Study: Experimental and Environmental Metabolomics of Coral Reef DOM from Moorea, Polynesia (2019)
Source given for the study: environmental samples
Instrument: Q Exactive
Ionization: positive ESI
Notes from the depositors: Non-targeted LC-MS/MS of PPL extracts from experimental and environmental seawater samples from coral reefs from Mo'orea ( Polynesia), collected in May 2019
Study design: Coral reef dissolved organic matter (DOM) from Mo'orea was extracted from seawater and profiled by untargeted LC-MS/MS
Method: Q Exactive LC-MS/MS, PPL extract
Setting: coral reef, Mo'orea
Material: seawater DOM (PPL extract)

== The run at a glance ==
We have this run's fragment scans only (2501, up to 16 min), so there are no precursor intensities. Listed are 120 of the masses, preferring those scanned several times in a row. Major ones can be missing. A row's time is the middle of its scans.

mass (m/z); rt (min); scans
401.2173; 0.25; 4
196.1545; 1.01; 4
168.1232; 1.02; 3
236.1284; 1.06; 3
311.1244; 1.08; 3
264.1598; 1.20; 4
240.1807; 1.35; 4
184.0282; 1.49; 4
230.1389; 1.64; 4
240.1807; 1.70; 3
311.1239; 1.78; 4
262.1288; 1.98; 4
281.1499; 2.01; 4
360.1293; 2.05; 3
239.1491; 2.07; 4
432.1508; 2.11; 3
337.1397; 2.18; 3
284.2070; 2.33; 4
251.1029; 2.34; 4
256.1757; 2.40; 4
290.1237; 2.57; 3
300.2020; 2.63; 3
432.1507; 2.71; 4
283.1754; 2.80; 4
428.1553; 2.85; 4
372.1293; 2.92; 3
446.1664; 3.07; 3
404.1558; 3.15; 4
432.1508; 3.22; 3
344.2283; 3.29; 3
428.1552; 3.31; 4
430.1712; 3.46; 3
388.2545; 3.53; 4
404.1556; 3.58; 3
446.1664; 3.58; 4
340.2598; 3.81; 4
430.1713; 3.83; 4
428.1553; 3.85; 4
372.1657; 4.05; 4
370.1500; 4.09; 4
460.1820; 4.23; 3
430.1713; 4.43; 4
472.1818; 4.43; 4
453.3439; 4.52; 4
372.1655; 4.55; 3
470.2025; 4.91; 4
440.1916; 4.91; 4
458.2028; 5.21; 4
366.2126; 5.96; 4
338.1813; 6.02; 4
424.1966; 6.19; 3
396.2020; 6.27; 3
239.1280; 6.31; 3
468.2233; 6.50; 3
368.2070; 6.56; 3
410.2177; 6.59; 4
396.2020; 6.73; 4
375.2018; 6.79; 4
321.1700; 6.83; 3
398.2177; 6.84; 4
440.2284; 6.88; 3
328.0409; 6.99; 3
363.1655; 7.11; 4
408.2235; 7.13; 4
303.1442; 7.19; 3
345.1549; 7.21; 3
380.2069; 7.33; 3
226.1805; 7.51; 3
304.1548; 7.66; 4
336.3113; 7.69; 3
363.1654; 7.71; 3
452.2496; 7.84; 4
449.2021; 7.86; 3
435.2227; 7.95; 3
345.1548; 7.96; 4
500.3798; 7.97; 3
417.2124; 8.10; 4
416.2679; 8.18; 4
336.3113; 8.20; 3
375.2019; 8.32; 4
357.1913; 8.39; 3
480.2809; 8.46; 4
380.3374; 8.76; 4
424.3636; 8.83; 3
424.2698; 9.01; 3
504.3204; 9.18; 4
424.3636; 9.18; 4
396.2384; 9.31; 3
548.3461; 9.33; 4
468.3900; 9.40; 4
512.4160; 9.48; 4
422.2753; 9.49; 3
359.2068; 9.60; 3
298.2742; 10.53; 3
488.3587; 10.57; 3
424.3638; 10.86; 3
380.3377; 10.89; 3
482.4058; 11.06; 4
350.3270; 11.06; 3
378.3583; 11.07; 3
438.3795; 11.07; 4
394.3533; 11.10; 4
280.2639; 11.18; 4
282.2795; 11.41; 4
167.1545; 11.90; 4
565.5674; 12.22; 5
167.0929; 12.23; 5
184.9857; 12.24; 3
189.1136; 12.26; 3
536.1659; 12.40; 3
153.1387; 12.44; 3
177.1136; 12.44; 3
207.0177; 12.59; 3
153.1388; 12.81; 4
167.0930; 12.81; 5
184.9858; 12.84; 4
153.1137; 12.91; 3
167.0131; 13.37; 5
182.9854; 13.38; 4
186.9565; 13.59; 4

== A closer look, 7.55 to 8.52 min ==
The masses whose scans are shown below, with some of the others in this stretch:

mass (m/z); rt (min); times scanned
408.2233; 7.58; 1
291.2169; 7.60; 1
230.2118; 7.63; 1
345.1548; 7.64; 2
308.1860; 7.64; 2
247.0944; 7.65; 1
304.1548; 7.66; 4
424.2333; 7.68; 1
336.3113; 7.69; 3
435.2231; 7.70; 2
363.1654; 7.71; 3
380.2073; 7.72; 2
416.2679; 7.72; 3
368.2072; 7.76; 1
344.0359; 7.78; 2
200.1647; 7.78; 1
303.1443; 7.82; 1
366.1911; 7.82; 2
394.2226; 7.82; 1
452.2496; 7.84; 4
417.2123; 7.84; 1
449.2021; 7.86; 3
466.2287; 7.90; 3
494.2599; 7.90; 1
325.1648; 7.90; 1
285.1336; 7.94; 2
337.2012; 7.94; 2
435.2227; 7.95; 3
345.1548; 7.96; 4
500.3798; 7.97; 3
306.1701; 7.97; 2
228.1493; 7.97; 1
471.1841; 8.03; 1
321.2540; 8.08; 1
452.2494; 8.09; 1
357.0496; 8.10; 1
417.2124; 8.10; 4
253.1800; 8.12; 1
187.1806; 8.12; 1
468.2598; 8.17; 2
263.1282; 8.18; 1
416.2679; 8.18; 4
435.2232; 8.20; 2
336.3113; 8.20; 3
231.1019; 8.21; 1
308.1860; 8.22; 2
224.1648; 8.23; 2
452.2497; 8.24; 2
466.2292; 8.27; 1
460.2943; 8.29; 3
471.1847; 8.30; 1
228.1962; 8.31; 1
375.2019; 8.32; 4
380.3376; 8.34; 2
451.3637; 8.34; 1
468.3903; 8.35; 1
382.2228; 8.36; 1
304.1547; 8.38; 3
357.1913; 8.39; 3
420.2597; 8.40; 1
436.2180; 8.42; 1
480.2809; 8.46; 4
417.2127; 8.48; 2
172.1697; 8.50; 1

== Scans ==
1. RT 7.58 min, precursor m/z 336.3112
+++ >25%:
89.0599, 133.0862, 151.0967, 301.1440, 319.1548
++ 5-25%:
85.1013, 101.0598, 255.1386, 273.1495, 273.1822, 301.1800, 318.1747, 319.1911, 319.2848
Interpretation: [M+NH4]+ of C18H38O4; probably Triethylene Glycol Monododecyl Ether, CCCCCCCCCCCCOCCOCCOCCO or a near isomer. Estimated probability 0.86. Class: Organooxygen compounds.
Ranked candidates for C18H38O4 [M+NH4]+: Triethylene Glycol Monododecyl Ether, CCCCCCCCCCCCOCCOCCOCCO, p=0.37 | none of these, p=0.63
Annotated peaks: 319.2848 C18H39O4+ (NH3 lost) | 151.0967 C6H15O4+ | 101.0598 C5H9O2+ | 85.1013 C6H13+

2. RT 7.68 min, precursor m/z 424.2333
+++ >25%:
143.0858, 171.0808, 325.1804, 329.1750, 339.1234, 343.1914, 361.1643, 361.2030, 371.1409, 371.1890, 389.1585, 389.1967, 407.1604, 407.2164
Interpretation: Ion C22H34NO7+, likely [M+NH4]+ of C22H30O7; structure open. Estimated probability 0.93.
Annotated peaks: 389.1967 C22H29O6+ (H2O + NH3 lost) | 361.1643 C20H25O6+ | 343.1914 C21H27O4+ | 329.1750 C20H25O4+ | 325.1804 C21H25O3+ | 171.0808 C12H11O+ | 143.0858 C11H11+

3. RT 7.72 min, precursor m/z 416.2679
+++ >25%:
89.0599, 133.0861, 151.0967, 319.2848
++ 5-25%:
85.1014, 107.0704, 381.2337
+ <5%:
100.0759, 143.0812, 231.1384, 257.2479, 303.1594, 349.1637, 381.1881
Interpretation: Tentatively 2-[2-(2-dodecoxyethoxy)ethoxy]ethyl hydrogen sulfate, CCCCCCCCCCCCOCCOCCOCCOS(=O)(=O)O or a related isomer (C18H38O7S, [M+NH4]+). Estimated probability 0.52. Class: Organic sulfuric acids and derivatives.
Ranked candidates for C18H38O7S [M+NH4]+: 2-[2-(2-dodecoxyethoxy)ethoxy]ethyl hydrogen sulfate, CCCCCCCCCCCCOCCOCCOCCOS(=O)(=O)O, p=0.47 | none of these, p=0.53
Annotated peaks: 319.2848 C18H39O4+ (H3NO3S lost) | 257.2479 C16H33O2+ | 151.0967 C6H15O4+ | 133.0861 C6H13O3+ | 107.0704 C4H11O3+ | 89.0599 C4H9O2+ | 85.1014 C6H13+

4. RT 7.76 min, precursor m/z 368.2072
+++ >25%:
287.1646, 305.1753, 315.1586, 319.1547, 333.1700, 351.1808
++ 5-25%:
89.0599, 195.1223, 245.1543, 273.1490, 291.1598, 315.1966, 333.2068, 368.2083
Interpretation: Ion C19H30NO6+, likely [M+NH4]+ of C19H26O6; structure open. Estimated probability 0.97.
Annotated peaks: 368.2083 C19H30NO6+ precursor | 351.1808 C19H27O6+ (NH3 lost) | 333.1700 C19H25O5+ (H2O + NH3 lost) | 319.1547 C18H23O5+ | 315.1586 C19H23O4+ (2 H2O + NH3 lost) | 305.1753 C18H25O4+ (CH5NO2 lost) | 291.1598 C17H23O4+ (C2H7NO2 lost) | 287.1646 C18H23O3+ | 273.1490 C17H21O3+ | 245.1543 C16H21O2+ | 195.1223 C8H19O5+ | 89.0599 C4H9O2+

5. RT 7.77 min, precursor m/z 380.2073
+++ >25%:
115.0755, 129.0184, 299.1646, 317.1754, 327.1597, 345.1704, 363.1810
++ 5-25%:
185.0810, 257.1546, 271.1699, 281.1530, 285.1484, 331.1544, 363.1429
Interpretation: Ion C20H30NO6+, likely [M+NH4]+ of C20H26O6; structure open. Estimated probability 0.98.
Annotated peaks: 363.1810 C20H27O6+ (NH3 lost) | 345.1704 C20H25O5+ (H2O + NH3 lost) | 331.1544 C19H23O5+ | 327.1597 C20H23O4+ (2 H2O + NH3 lost) | 317.1754 C19H25O4+ (CH5NO2 lost) | 299.1646 C19H23O3+ | 285.1484 C18H21O3+ | 281.1530 C19H21O2+ | 271.1699 C18H23O2+ | 257.1546 C17H21O2+ | 185.0810 C9H13O4+ | 129.0184 C5H5O4+ | 115.0755 C6H11O2+

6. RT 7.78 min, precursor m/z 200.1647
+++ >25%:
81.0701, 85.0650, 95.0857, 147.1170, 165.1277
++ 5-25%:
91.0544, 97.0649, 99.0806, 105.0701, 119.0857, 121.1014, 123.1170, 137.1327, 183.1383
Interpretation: The ion is C11H22NO2+. Estimated probability 0.96.
Annotated peaks: 183.1383 C11H19O2+ (NH3 lost) | 165.1277 C11H17O+ (H2O + NH3 lost) | 147.1170 C11H15+ (2 H2O + NH3 lost) | 137.1327 C10H17+ (CH5NO2 lost) | 123.1170 C9H15+ (C2H7NO2 lost) | 121.1014 C9H13+ | 119.0857 C9H11+ | 105.0701 C8H9+ | 99.0806 C6H11O+ | 97.0649 C6H9O+ | 95.0857 C7H11+ | 91.0544 C7H7+ | 85.0650 C5H9O+ | 81.0701 C6H9+

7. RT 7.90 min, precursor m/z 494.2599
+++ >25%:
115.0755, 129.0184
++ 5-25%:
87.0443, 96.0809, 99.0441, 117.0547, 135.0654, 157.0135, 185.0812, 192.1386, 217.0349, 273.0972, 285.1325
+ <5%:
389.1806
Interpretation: Tentative composition C22H40NO11+. Estimated probability 0.75.
Annotated peaks: 389.1806 C18H29O9+ | 273.0972 C12H17O7+ | 217.0349 C8H9O7+ | 192.1386 C12H18NO+ | 185.0812 C9H13O4+ | 157.0135 C6H5O5+ | 135.0654 C5H11O4+ | 129.0184 C5H5O4+ | 117.0547 C5H9O3+ | 115.0755 C6H11O2+ | 99.0441 C5H7O2+ | 87.0443 C4H7O2+

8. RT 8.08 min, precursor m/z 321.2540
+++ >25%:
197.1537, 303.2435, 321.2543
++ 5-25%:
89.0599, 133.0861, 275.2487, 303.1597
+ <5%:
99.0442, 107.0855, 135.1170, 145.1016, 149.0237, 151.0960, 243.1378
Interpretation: The ion is C19H33N2O2+. Estimated probability 0.99.
Annotated peaks: 321.2543 C19H33N2O2+ precursor | 303.2435 C19H31N2O+ (H2O lost) | 275.2487 C18H31N2+ (CH2O2 lost) | 197.1537 C12H21O2+ | 135.1170 C10H15+ | 99.0442 C5H7O2+

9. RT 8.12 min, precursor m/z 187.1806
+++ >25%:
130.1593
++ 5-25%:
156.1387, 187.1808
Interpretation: Ion C10H23N2O+, likely [M+H]+ of C10H22N2O; structure open. Estimated probability 0.99.
Ranked candidates for C10H22N2O [M+H]+: 1,1-dibutyl-3-methylurea, CCCCN(CCCC)C(=O)NC, p=0.31 | none of these, p=0.69
Annotated peaks: 187.1808 C10H23N2O+ precursor | 156.1387 C9H18NO+ (CH5N lost) | 130.1593 C8H20N+ (C2H3NO lost)

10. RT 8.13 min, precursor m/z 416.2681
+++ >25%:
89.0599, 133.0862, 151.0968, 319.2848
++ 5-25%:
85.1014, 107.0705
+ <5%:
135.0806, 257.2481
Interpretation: Tentatively 2-[2-(2-dodecoxyethoxy)ethoxy]ethyl hydrogen sulfate, CCCCCCCCCCCCOCCOCCOCCOS(=O)(=O)O or a related isomer (C18H38O7S, [M+NH4]+). Estimated probability 0.52. Class: Organic sulfuric acids and derivatives.
Ranked candidates for C18H38O7S [M+NH4]+: 2-[2-(2-dodecoxyethoxy)ethoxy]ethyl hydrogen sulfate, CCCCCCCCCCCCOCCOCCOCCOS(=O)(=O)O, p=0.48 | none of these, p=0.52
Annotated peaks: 319.2848 C18H39O4+ (H3NO3S lost) | 257.2481 C16H33O2+ | 151.0968 C6H15O4+ | 133.0862 C6H13O3+ | 107.0705 C4H11O3+ | 89.0599 C4H9O2+ | 85.1014 C6H13+

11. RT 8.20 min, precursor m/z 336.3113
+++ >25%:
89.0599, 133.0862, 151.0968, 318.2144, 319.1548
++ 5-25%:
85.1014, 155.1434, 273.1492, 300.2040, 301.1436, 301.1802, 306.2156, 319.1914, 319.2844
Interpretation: [M+NH4]+ of C18H38O4; probably Triethylene Glycol Monododecyl Ether, CCCCCCCCCCCCOCCOCCOCCO or a near isomer. Estimated probability 0.84. Class: Organooxygen compounds.
Ranked candidates for C18H38O4 [M+NH4]+: Triethylene Glycol Monododecyl Ether, CCCCCCCCCCCCOCCOCCOCCO, p=0.27 | none of these, p=0.73
Annotated peaks: 319.2844 C18H39O4+ (NH3 lost) | 155.1434 C10H19O+ | 151.0968 C6H15O4+ | 85.1014 C6H13+

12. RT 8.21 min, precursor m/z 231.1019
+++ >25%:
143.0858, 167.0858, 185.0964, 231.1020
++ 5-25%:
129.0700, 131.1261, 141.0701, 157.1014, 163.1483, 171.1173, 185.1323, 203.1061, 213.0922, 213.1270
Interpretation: The ion is C14H15O3+. Estimated probability 1.00.
Annotated peaks: 231.1020 C14H15O3+ precursor | 213.0922 C14H13O2+ (H2O lost) | 203.1061 C13H15O2+ (CO lost) | 185.0964 C13H13O+ (CH2O2 lost) | 167.0858 C13H11+ (CH2O2 + H2O lost) | 157.1014 C12H13+ (C2H2O3 lost) | 143.0858 C11H11+ (C3H4O3 lost) | 141.0701 C11H9+ (C3H6O3 lost) | 129.0700 C10H9+

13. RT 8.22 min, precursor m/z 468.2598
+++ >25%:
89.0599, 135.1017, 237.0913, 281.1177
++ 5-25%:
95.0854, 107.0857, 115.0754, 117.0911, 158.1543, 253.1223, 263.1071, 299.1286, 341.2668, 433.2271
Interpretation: Ion C24H38NO8+, likely [M+NH4]+ of C24H34O8; structure open. A better scan would help confirm this. Estimated probability 0.91.
Annotated peaks: 253.1223 C17H17O2+ | 237.0913 C16H13O2+ | 158.1543 C9H20NO+ | 135.1017 C6H15O3+ | 117.0911 C6H13O2+ | 115.0754 C6H11O2+ | 107.0857 C8H11+ | 95.0854 C7H11+ | 89.0599 C4H9O2+

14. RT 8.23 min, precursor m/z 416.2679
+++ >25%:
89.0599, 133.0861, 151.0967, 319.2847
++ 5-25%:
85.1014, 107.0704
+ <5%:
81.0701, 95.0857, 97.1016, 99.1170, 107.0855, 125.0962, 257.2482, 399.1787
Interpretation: Tentatively 2-[2-(2-dodecoxyethoxy)ethoxy]ethyl hydrogen sulfate, CCCCCCCCCCCCOCCOCCOCCOS(=O)(=O)O or a related isomer (C18H38O7S, [M+NH4]+). Estimated probability 0.52. Class: Organic sulfuric acids and derivatives.
Ranked candidates for C18H38O7S [M+NH4]+: 2-[2-(2-dodecoxyethoxy)ethoxy]ethyl hydrogen sulfate, CCCCCCCCCCCCOCCOCCOCCOS(=O)(=O)O, p=0.47 | none of these, p=0.53
Annotated peaks: 319.2847 C18H39O4+ (H3NO3S lost) | 257.2482 C16H33O2+ | 151.0967 C6H15O4+ | 133.0861 C6H13O3+ | 107.0704 C4H11O3+ | 89.0599 C4H9O2+ | 85.1014 C6H13+

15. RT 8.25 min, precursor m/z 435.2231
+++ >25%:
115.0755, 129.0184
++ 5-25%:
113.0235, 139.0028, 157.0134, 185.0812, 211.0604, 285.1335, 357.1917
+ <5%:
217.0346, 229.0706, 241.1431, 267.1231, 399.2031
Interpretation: Ion C20H35O10+, likely [M+H]+ of C20H34O10; structure open. Estimated probability 0.96. Class: Carboxylic acids and derivatives.
Annotated peaks: 399.2031 C20H31O8+ (2 H2O lost) | 357.1917 C18H29O7+ (C2H6O3 lost) | 285.1335 C14H21O6+ | 211.0604 C10H11O5+ | 185.0812 C9H13O4+ | 157.0134 C6H5O5+ | 129.0184 C5H5O4+ | 115.0755 C6H11O2+ | 113.0235 C5H5O3+

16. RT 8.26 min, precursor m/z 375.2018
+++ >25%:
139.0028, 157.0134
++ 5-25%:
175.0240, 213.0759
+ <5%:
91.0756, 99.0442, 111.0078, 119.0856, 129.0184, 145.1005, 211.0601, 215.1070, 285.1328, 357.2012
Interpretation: Ion C18H31O8+, likely [M+H]+ of C18H30O8; structure open. Estimated probability 0.87. Class: Carboxylic acids and derivatives.
Annotated peaks: 285.1328 C14H21O6+ (C4H10O2 lost) | 213.0759 C10H13O5+ | 175.0240 C6H7O6+ | 157.0134 C6H5O5+

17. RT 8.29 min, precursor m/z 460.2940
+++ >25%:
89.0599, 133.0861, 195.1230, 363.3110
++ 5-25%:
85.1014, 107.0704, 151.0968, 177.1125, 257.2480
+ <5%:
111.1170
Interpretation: [M+NH4]+ of C20H42O8S; probably CCCCCCCCCCCCOCCOCCOCCOCCOS(=O)(=O)O or a near isomer. Estimated probability 0.75. Class: Organic sulfuric acids and derivatives.
Annotated peaks: 363.3110 C20H43O5+ (H3NO3S lost) | 257.2480 C16H33O2+ | 195.1230 C8H19O5+ | 177.1125 C8H17O4+ | 151.0968 C6H15O4+ | 133.0861 C6H13O3+ | 107.0704 C4H11O3+ | 89.0599 C4H9O2+ | 85.1014 C6H13+

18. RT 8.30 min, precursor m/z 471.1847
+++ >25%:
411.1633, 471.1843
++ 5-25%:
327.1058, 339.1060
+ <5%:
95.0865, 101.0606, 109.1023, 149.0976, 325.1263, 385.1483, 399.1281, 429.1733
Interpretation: Ion C20H32NaO11+, likely [M+Na]+ of C20H32O11; structure open. Estimated probability 0.98.
Annotated peaks: 471.1843 C20H32NaO11+ precursor | 411.1633 C18H28NaO9+ (C2H4O2 lost) | 339.1060 C14H20NaO8+ | 327.1058 C13H20NaO8+ | 325.1263 C14H22NaO7+

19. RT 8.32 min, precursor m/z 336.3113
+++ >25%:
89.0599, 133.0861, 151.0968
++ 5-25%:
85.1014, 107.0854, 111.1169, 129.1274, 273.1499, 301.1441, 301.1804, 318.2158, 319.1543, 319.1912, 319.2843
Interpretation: Tentatively Triethylene Glycol Monododecyl Ether, CCCCCCCCCCCCOCCOCCOCCO or a related isomer (C18H38O4, [M+NH4]+). Estimated probability 0.65. Class: Organooxygen compounds.
Ranked candidates for C18H38O4 [M+NH4]+: Triethylene Glycol Monododecyl Ether, CCCCCCCCCCCCOCCOCCOCCO, p=0.43 | none of these, p=0.57
Annotated peaks: 319.2843 C18H39O4+ (NH3 lost) | 151.0968 C6H15O4+ | 129.1274 C8H17O+ | 111.1169 C8H15+ | 107.0854 C8H11+ | 85.1014 C6H13+

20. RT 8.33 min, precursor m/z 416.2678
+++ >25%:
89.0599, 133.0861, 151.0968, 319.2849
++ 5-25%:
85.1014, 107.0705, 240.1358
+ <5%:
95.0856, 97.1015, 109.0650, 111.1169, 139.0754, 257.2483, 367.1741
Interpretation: Tentatively 2-[2-(2-dodecoxyethoxy)ethoxy]ethyl hydrogen sulfate, CCCCCCCCCCCCOCCOCCOCCOS(=O)(=O)O or a related isomer (C18H38O7S, [M+NH4]+). Estimated probability 0.52. Class: Organic sulfuric acids and derivatives.
Ranked candidates for C18H38O7S [M+NH4]+: 2-[2-(2-dodecoxyethoxy)ethoxy]ethyl hydrogen sulfate, CCCCCCCCCCCCOCCOCCOCCOS(=O)(=O)O, p=0.47 | none of these, p=0.53
Annotated peaks: 319.2849 C18H39O4+ (H3NO3S lost) | 257.2483 C16H33O2+ | 151.0968 C6H15O4+ | 133.0861 C6H13O3+ | 107.0705 C4H11O3+ | 89.0599 C4H9O2+ | 85.1014 C6H13+

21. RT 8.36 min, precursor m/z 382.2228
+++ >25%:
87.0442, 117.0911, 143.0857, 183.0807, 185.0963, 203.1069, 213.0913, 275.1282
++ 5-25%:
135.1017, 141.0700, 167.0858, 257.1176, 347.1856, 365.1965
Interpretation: Ion C20H32NO6+, likely [M+NH4]+ of C20H28O6; structure open. Estimated probability 0.96.
Annotated peaks: 365.1965 C20H29O6+ (NH3 lost) | 347.1856 C20H27O5+ (H2O + NH3 lost) | 203.1069 C13H15O2+ | 185.0963 C13H13O+ | 183.0807 C13H11O+ | 167.0858 C13H11+ | 143.0857 C11H11+ | 141.0700 C11H9+ | 135.1017 C6H15O3+ | 117.0911 C6H13O2+ | 87.0442 C4H7O2+

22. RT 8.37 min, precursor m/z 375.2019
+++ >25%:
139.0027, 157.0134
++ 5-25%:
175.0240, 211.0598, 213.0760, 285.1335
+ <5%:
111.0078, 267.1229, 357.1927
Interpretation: Ion C18H31O8+, likely [M+H]+ of C18H30O8; structure open. Estimated probability 0.89. Class: Carboxylic acids and derivatives.
Annotated peaks: 285.1335 C14H21O6+ (C4H10O2 lost) | 213.0760 C10H13O5+ | 175.0240 C6H7O6+ | 157.0134 C6H5O5+ | 111.0078 C5H3O3+

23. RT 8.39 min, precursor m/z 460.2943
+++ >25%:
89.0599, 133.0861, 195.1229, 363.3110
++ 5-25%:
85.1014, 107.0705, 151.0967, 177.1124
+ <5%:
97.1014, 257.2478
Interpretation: [M+NH4]+ of C20H42O8S; probably CCCCCCCCCCCCOCCOCCOCCOCCOS(=O)(=O)O or a near isomer. Estimated probability 0.75. Class: Organic sulfuric acids and derivatives.
Annotated peaks: 363.3110 C20H43O5+ (H3NO3S lost) | 257.2478 C16H33O2+ | 195.1229 C8H19O5+ | 177.1124 C8H17O4+ | 151.0967 C6H15O4+ | 133.0861 C6H13O3+ | 107.0705 C4H11O3+ | 89.0599 C4H9O2+ | 85.1014 C6H13+

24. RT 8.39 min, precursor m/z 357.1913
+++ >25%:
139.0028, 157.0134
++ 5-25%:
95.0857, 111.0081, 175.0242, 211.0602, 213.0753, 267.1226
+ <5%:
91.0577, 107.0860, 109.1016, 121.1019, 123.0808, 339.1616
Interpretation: Appears at about the same time as scan 16, and the two masses fit one molecule, C18H30O8, as [M+H]+ there and [M+H-H2O]+ here. The ion is then C18H29O7+.
Annotated peaks: 267.1226 C14H19O5+ (C4H10O2 lost) | 213.0753 C10H13O5+ | 211.0602 C10H11O5+ | 175.0242 C6H7O6+ | 157.0134 C6H5O5+ | 123.0808 C8H11O+ | 111.0081 C5H3O3+ | 95.0857 C7H11+

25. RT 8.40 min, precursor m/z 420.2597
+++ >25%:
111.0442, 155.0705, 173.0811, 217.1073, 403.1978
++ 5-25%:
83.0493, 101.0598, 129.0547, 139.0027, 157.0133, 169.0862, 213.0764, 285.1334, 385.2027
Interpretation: Tentative composition C20H38NO8+. This ion alone may not settle the call. Estimated probability 0.56.
Annotated peaks: 217.1073 C10H17O5+ | 213.0764 C10H13O5+ | 173.0811 C8H13O4+ | 169.0862 C9H13O3+ | 157.0133 C6H5O5+ | 155.0705 C8H11O3+ | 129.0547 C6H9O3+ | 111.0442 C6H7O2+ | 101.0598 C5H9O2+ | 83.0493 C5H7O+

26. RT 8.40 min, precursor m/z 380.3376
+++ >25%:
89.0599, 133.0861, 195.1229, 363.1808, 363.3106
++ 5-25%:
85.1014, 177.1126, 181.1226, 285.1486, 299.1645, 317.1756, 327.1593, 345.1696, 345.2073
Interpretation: [M+NH4]+ of C20H42O5; probably 3,6,9,12-Tetraoxatetracosan-1-ol, CCCCCCCCCCCCOCCOCCOCCOCCO or a near isomer. Estimated probability 0.80. Class: Organooxygen compounds.
Annotated peaks: 363.3106 C20H43O5+ (NH3 lost) | 195.1229 C8H19O5+ | 181.1226 C11H17O2+ | 85.1014 C6H13+

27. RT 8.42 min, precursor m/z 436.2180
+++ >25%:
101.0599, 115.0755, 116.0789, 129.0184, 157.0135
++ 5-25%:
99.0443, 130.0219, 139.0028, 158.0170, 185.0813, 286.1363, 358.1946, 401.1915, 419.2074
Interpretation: Ion C19H34NO10+, likely [M+NH4]+ of C19H30O10; structure open. Estimated probability 0.96.
Annotated peaks: 185.0813 C9H13O4+ | 157.0135 C6H5O5+ | 129.0184 C5H5O4+ | 115.0755 C6H11O2+ | 101.0599 C5H9O2+ | 99.0443 C5H7O2+

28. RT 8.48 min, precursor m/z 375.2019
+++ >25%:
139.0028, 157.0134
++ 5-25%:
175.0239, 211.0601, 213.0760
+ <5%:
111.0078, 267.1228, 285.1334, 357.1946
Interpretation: Ion C18H31O8+, likely [M+H]+ of C18H30O8; structure open. Estimated probability 0.89. Class: Carboxylic acids and derivatives.
Annotated peaks: 285.1334 C14H21O6+ (C4H10O2 lost) | 213.0760 C10H13O5+ | 175.0239 C6H7O6+ | 157.0134 C6H5O5+

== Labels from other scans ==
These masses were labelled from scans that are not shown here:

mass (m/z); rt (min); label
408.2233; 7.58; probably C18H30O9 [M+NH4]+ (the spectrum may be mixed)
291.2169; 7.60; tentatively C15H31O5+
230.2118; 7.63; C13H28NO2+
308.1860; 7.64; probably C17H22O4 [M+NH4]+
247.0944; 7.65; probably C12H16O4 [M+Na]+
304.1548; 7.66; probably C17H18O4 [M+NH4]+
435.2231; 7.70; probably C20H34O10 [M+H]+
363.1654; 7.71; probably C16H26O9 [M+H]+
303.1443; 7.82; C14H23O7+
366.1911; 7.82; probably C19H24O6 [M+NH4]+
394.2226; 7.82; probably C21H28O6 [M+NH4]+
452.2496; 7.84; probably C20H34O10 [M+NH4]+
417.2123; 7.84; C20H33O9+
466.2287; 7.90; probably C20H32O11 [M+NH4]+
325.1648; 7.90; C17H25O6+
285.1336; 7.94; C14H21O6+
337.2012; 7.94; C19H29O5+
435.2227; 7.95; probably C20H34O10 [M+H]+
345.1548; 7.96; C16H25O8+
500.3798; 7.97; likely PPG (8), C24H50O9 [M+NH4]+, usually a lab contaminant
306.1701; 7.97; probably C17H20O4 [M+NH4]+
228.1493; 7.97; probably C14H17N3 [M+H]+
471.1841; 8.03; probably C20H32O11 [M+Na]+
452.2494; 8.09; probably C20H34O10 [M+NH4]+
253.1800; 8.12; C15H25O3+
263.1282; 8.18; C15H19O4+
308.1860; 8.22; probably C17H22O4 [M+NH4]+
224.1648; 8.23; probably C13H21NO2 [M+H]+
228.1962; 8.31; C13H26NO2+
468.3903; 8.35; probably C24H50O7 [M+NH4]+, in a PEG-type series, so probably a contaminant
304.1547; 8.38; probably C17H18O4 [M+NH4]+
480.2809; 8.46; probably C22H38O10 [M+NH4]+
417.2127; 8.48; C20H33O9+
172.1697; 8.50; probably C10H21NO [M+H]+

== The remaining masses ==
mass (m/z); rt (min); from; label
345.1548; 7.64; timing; probably [M+H-H2O]+ of the molecule that gives 363.1654 (C16H26O9)
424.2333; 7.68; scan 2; probably C22H30O7 [M+NH4]+
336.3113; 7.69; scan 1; likely Triethylene Glycol Monododecyl Ether or an isomer, C18H38O4 [M+NH4]+, usually a lab contaminant
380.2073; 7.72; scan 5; probably C20H26O6 [M+NH4]+
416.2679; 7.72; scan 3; tentatively 2-[2-(2-dodecoxyethoxy)ethoxy]ethyl hydrogen sulfate or an isomer, C18H38O7S [M+NH4]+, usually a lab contaminant
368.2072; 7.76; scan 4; probably C19H26O6 [M+NH4]+
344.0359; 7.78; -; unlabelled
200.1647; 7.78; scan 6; C11H22NO2+
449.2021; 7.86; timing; probably [M+H]+ of the molecule that gives 466.2287 (C20H32O11)
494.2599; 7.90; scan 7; tentatively C22H40NO11+
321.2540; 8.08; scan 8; C19H33N2O2+
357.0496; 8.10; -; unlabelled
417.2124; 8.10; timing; probably [M+H-H2O]+ of the molecule that gives 452.2494 (C20H34O10)
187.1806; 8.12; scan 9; probably C10H22N2O [M+H]+
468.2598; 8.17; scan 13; probably C24H34O8 [M+NH4]+
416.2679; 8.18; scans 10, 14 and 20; tentatively 2-[2-(2-dodecoxyethoxy)ethoxy]ethyl hydrogen sulfate or an isomer, C18H38O7S [M+NH4]+, usually a lab contaminant
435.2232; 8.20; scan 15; probably C20H34O10 [M+H]+
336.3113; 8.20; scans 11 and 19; likely Triethylene Glycol Monododecyl Ether or an isomer, C18H38O4 [M+NH4]+, usually a lab contaminant
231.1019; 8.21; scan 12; C14H15O3+
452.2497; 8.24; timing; probably [M+NH4]+ of the molecule that gives 435.2232 (C20H34O10)
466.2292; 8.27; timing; probably [M+NH4]+ of the molecule that gives 471.1847 (C20H32O11)
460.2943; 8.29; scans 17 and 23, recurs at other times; likely CCCCCCCCCCCCOCCOCCOCCOCCOS(=O)(=O)O or an isomer, C20H42O8S [M+NH4]+, usually a lab contaminant (perhaps background, or a peak's tail)
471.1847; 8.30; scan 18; probably C20H32O11 [M+Na]+
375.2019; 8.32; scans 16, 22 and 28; probably C18H30O8 [M+H]+
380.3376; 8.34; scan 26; likely 3,6,9,12-Tetraoxatetracosan-1-ol or an isomer, C20H42O5 [M+NH4]+, usually a lab contaminant
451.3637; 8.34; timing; probably [M+H]+ of the molecule that gives 468.3903 (C24H50O7), in a PEG-type series, so probably a contaminant
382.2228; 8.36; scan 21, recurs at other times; probably C20H28O6 [M+NH4]+ (perhaps background, or a peak's tail)
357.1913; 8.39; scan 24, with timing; probably [M+H-H2O]+ of the molecule that gives 375.2019 (C18H30O8)
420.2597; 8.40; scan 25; tentatively C20H38NO8+
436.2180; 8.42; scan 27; probably C19H30O10 [M+NH4]+

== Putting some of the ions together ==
- At 7.71 min, 2 masses probably come from one molecule, C16H26O9: 363.1654 [M+H]+ and 345.1548 [M+H-H2O]+.
- At 7.90 min, 2 masses probably come from one molecule, C20H32O11: 466.2287 [M+NH4]+ and 449.2021 [M+H]+.
- At 8.09 min, 2 masses probably come from one molecule, C20H34O10: 452.2494 [M+NH4]+ and 417.2124 [M+H-H2O]+.
- At 8.20 min, 2 masses probably come from one molecule, C20H34O10: 435.2232 [M+H]+ and 452.2497 [M+NH4]+.
- At 8.30 min, 2 masses probably come from one molecule, C20H32O11: 471.1847 [M+Na]+ and 466.2292 [M+NH4]+.
- At 8.32 min, 2 masses probably come from one molecule, C18H30O8: 375.2019 [M+H]+ and 357.1913 [M+H-H2O]+.
- At 8.35 min, 2 masses probably come from one molecule, C24H50O7, in a PEG-type series, so probably a contaminant: 468.3903 [M+NH4]+ and 451.3637 [M+H]+.